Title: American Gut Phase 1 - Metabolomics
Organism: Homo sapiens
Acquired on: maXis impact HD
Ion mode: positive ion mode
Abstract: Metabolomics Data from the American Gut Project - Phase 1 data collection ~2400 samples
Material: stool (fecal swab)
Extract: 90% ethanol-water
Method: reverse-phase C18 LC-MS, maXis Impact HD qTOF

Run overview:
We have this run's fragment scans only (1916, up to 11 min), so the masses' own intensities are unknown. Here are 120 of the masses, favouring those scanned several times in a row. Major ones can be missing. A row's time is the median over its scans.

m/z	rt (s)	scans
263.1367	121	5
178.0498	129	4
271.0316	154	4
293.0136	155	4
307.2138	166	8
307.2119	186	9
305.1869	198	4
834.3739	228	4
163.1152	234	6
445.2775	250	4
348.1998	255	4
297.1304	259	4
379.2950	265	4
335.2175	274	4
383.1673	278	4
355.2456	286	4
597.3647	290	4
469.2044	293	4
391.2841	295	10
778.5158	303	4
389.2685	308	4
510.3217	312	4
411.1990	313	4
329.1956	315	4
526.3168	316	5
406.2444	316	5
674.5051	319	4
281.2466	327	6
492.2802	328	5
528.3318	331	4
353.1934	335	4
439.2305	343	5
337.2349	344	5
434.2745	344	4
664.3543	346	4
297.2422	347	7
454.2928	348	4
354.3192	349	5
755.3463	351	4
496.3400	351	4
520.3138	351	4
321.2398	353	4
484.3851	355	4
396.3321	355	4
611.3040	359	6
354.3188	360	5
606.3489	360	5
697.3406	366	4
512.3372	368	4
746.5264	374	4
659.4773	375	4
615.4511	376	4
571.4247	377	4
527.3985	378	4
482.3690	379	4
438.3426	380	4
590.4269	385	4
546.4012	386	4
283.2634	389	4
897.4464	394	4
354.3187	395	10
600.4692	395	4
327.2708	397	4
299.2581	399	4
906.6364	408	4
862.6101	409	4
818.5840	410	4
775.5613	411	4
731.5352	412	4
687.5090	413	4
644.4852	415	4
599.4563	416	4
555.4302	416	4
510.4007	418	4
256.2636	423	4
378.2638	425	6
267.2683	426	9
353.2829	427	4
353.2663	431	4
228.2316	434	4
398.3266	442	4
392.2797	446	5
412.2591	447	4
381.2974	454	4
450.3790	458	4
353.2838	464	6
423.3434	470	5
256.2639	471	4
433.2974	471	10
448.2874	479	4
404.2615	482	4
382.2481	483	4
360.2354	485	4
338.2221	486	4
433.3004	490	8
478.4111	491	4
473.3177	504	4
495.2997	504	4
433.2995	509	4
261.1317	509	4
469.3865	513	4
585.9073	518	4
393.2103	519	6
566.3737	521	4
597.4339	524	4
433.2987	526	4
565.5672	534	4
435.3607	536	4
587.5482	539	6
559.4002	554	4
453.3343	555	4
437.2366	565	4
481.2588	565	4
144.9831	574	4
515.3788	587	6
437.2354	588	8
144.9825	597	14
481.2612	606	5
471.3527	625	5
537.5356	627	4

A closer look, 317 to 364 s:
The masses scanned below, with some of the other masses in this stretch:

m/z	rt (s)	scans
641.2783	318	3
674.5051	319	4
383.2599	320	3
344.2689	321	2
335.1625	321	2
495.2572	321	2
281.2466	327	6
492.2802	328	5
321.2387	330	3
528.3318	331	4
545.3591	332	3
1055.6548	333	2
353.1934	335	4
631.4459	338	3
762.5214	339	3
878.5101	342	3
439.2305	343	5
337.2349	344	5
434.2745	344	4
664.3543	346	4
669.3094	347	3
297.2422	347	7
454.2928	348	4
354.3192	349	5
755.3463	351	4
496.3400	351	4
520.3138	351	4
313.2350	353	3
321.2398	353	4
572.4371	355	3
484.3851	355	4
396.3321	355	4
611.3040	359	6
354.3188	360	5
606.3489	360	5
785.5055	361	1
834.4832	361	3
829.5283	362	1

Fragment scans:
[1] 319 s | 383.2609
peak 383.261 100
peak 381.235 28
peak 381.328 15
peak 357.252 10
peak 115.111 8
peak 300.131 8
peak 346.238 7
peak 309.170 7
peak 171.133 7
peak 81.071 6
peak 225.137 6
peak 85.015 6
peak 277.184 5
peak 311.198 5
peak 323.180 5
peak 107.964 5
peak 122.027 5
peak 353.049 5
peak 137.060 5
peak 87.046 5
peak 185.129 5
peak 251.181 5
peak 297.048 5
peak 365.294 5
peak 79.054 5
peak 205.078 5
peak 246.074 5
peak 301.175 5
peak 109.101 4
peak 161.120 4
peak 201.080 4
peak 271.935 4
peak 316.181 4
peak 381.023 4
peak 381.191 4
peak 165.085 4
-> Small ions: 109.101 C8H13+, 79.054 C6H7+.

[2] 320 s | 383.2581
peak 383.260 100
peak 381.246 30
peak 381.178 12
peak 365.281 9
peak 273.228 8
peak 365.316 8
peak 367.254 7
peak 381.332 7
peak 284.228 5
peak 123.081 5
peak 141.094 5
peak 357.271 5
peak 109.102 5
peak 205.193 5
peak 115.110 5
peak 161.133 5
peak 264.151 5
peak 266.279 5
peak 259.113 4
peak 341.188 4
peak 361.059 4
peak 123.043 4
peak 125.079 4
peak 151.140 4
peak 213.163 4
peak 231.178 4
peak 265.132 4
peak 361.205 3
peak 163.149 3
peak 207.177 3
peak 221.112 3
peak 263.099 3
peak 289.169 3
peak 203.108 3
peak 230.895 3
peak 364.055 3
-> Small ions: 161.133 C12H17+, 123.081 C8H11O+, 109.102 C8H13+.

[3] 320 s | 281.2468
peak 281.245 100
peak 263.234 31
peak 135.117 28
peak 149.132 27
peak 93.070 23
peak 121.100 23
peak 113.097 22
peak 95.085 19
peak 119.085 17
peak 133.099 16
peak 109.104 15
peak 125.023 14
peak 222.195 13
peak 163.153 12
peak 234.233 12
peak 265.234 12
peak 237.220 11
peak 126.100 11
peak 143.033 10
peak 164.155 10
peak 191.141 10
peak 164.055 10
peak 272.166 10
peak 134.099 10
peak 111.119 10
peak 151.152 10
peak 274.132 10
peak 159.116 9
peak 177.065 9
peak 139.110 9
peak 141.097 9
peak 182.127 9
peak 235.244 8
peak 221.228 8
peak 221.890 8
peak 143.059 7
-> Small ions: 149.132 C11H17+, 135.117 C10H15+, 121.100 C9H13+, 95.085 C7H11+, 93.070 C7H9+.

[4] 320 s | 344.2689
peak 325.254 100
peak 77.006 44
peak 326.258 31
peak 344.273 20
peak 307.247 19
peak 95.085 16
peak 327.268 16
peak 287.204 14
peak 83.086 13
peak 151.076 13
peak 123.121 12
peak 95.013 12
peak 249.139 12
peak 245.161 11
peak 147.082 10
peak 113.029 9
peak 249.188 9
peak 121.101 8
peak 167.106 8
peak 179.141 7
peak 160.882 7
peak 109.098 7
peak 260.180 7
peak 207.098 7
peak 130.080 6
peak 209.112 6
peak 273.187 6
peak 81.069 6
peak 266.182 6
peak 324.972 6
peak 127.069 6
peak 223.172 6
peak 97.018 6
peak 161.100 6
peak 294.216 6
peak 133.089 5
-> Small ions: 121.101 C9H13+, 95.085 C7H11+, 95.013 C5H3O2+, 83.086 C6H11+, 81.069 C6H9+.

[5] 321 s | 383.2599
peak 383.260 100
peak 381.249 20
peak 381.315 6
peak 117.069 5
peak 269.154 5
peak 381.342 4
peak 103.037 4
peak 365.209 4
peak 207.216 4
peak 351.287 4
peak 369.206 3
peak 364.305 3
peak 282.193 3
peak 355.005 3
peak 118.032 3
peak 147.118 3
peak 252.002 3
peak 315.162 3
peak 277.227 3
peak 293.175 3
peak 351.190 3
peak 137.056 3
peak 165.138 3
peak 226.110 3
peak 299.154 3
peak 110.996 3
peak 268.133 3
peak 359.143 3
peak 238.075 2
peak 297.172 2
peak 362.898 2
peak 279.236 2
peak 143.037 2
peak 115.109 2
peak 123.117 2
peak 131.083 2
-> Small ions: 165.138 C10H17N2+, 123.117 C9H15+, 117.069 C9H9+.

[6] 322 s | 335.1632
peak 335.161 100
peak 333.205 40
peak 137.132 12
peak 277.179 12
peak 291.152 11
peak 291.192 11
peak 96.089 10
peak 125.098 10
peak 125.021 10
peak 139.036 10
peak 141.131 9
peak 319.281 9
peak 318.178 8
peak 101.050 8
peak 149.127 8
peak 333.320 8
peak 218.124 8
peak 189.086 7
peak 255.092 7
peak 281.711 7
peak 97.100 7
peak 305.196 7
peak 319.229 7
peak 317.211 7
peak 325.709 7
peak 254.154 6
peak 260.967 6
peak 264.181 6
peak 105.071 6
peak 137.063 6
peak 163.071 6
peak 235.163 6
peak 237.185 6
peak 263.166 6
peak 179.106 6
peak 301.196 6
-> Losses from the precursor: H3PO4 to 237.185. Small ions: 149.127 C6H17N2O2+, 137.132 C10H17+.

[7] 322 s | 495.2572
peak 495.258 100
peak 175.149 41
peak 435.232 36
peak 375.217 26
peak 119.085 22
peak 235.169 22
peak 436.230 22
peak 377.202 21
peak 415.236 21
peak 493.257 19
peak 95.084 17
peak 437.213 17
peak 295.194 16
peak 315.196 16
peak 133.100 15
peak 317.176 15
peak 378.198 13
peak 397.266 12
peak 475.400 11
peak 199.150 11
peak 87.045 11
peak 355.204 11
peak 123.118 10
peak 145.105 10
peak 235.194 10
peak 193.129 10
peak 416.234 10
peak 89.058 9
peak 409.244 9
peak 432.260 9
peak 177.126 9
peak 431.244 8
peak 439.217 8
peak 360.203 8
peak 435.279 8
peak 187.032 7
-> Best ion formula, uncertain: C24H40NaO9+. This scan alone may not settle the call.

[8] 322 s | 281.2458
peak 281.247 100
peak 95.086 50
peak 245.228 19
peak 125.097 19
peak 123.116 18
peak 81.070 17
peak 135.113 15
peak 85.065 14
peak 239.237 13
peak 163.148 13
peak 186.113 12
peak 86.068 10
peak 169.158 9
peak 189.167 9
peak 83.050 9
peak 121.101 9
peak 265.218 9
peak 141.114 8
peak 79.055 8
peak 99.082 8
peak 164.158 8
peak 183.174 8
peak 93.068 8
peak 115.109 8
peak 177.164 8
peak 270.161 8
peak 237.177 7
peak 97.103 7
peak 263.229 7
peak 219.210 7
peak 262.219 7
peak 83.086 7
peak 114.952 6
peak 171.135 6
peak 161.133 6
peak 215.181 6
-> Best ion formula, uncertain: C18H33O2+.

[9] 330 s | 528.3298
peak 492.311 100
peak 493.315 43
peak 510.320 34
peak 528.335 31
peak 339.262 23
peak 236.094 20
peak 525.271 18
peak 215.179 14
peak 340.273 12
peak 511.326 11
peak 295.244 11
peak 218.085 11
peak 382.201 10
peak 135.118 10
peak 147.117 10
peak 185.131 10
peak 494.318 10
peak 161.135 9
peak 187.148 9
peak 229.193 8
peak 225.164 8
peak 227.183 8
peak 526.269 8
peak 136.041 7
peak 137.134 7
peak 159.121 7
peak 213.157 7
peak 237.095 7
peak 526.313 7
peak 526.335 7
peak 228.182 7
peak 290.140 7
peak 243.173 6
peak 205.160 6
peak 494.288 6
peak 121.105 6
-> Likely formula C31H45NO6 ([M+H]+, ion C31H46NO6+). Class: Steroids and steroid derivatives.
Ranked candidates for C31H45NO6 [M+H]+: CC(CCC(=O)Nc1ccc(O)c(C(=O)O)c1)C1CCC2C3CCC4CC(O)CCC4(C)C3CC(O)C12C (in silico): 0.12; CC(CCC(=O)Nc1ccc(O)c(C(=O)O)c1)C1CCC2C3C(O)CC4CC(O)CCC4(C)C3CCC12C: 0.07; other: 0.81
Fragment ions: 147.117 C11H15+; 185.131 C14H17+; 187.148 C14H19+; 205.160 C14H21O+; 215.179 C16H23+; 225.164 C17H21+; 243.173 C17H23O+; 290.140 C16H20NO4+; 382.201 C23H28NO4+; 492.311 C31H42NO4+ loss of 2 H2O; 494.288 C30H40NO5+; 510.320 C31H44NO5+ loss of H2O; 528.335 precursor

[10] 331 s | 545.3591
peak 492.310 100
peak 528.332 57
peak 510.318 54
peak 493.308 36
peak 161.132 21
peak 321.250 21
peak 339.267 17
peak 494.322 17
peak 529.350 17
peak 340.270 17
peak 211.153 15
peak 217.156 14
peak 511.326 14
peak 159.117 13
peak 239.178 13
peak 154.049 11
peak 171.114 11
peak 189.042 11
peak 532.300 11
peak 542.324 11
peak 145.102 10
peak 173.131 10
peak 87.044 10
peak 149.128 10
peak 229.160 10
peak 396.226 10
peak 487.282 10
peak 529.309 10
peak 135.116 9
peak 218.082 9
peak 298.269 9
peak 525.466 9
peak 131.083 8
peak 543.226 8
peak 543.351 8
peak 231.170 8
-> Appears at about the same time as scan 9, and together they fit one molecule, C31H45NO6, as [M+H]+ there and [M+NH4]+ here. So this ion is probably C31H49N2O6+.
Ranked candidates for C31H45NO6 [M+NH4]+: CC(CCC(=O)Nc1ccc(O)c(C(=O)O)c1)C1CCC2C3C(O)CC4CC(O)CCC4(C)C3CCC12C: 0.15; other: 0.85
Fragment ions: 87.044 C4H7O2+; 135.116 C10H15+; 149.128 C6H17N2O2+; 154.049 C7H8NO3+; 159.117 C12H15+; 161.132 C12H17+; 189.042 C10H7NO3+•; 218.082 C12H12NO3+; 231.170 C11H23N2O3+; 239.178 C18H23+; 339.267 C24H35O+; 487.282 C27H39N2O6+ loss of C4H10; 492.310 C31H42NO4+ loss of 2 H2O + NH3; 493.308 C30H41N2O4+; 510.318 C31H44NO5+ loss of H2O + NH3; 511.326 C31H45NO5+•; 528.332 C31H46NO6+ loss of NH3

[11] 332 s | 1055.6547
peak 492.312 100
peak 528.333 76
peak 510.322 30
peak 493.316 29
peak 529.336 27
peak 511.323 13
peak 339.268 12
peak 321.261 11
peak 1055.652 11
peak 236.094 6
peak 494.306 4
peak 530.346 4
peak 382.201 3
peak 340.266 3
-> Appears at about the same time as scan 9, and together they fit one molecule, C31H45NO6, as [M+H]+ there and [2M+H]+ here. That would make the ion C62H91N2O12+.
Fragment ions: 321.261 C17H37O5+; 339.268 C24H35O+; 510.322 C31H44NO5+; 1055.652 precursor

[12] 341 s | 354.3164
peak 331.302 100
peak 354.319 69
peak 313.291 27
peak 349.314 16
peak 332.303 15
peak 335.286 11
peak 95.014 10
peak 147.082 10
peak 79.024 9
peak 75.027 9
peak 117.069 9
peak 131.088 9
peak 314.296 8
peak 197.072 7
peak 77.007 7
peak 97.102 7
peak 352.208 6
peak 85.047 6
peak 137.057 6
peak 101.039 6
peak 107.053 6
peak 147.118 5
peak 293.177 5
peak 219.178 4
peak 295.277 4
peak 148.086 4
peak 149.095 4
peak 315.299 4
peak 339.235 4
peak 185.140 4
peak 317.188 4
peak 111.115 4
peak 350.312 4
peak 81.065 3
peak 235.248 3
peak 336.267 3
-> Small ions: 117.069 C9H9+, 101.039 C8H5+.

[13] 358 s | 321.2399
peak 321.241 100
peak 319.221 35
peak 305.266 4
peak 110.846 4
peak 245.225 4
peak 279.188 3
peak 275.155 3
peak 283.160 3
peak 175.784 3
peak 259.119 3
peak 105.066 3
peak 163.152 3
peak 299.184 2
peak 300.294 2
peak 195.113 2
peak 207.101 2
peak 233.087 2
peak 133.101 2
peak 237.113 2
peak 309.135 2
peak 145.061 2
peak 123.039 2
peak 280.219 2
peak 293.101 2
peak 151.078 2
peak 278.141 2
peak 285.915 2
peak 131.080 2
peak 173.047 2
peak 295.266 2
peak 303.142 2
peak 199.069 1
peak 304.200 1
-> Best ion formula, uncertain: C18H34NaO3+. This scan alone may not settle the call.

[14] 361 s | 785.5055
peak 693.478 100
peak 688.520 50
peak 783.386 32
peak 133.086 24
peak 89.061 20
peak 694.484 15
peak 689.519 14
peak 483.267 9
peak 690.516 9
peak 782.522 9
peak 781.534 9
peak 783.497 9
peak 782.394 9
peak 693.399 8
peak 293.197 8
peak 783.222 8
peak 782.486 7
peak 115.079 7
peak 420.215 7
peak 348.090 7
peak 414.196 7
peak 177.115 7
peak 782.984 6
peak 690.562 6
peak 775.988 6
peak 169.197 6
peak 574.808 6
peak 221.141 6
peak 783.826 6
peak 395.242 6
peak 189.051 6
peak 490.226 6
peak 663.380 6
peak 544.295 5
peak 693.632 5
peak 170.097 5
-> Best ion formula, uncertain: C42H73O13+.

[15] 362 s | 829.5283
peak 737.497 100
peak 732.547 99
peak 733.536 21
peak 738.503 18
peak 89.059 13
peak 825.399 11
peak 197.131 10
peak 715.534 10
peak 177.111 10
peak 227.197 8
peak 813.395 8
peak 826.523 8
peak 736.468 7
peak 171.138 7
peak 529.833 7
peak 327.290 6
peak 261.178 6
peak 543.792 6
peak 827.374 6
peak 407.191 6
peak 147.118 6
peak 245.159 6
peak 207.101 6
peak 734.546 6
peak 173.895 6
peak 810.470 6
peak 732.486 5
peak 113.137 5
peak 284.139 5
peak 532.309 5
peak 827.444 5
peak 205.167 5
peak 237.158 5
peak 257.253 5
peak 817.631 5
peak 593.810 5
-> Small ions: 171.138 C10H19O2+, 89.059 C4H9O2+.

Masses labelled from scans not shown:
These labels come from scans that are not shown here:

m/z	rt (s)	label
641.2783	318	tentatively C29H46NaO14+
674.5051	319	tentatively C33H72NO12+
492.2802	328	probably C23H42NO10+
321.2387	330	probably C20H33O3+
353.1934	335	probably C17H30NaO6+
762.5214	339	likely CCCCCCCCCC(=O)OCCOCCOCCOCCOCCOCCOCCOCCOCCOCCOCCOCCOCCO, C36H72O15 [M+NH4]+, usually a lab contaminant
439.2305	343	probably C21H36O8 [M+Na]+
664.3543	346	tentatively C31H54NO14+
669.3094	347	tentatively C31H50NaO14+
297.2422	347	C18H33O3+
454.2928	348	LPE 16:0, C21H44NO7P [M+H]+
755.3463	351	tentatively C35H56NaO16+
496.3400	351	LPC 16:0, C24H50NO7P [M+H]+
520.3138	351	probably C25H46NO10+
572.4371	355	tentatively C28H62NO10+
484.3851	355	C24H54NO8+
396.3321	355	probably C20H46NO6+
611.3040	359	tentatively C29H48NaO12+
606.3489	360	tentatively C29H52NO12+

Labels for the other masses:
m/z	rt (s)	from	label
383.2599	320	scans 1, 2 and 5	unknown
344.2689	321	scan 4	unknown
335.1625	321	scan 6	unknown
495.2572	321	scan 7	tentatively C24H40NaO9+
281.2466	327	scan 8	tentatively C18H33O2+
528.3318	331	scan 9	probably C31H45NO6 [M+H]+
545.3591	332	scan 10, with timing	probably [M+NH4]+ of the molecule that gives 528.3318 (C31H45NO6)
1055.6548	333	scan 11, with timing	probably [2M+H]+ of the molecule that gives 528.3318 (C31H45NO6)
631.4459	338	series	probably a PEG-type polymer or detergent, in a series 44.026 Da apart in neutral mass
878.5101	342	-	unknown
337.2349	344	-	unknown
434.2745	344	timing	probably [M+NH4]+ of the molecule that gives 439.2305 (C21H36O8)
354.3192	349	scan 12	unknown
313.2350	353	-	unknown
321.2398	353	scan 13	tentatively C18H34NaO3+
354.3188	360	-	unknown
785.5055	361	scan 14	tentatively C42H73O13+
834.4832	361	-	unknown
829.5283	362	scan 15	unknown

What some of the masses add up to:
- At 331 s, 3 masses probably come from one molecule, C31H45NO6: 528.3318 [M+H]+, 545.3591 [M+NH4]+ and 1055.6548 [2M+H]+.
- At 343 s, 2 masses probably come from one molecule, C21H36O8: 439.2305 [M+Na]+ and 434.2745 [M+NH4]+.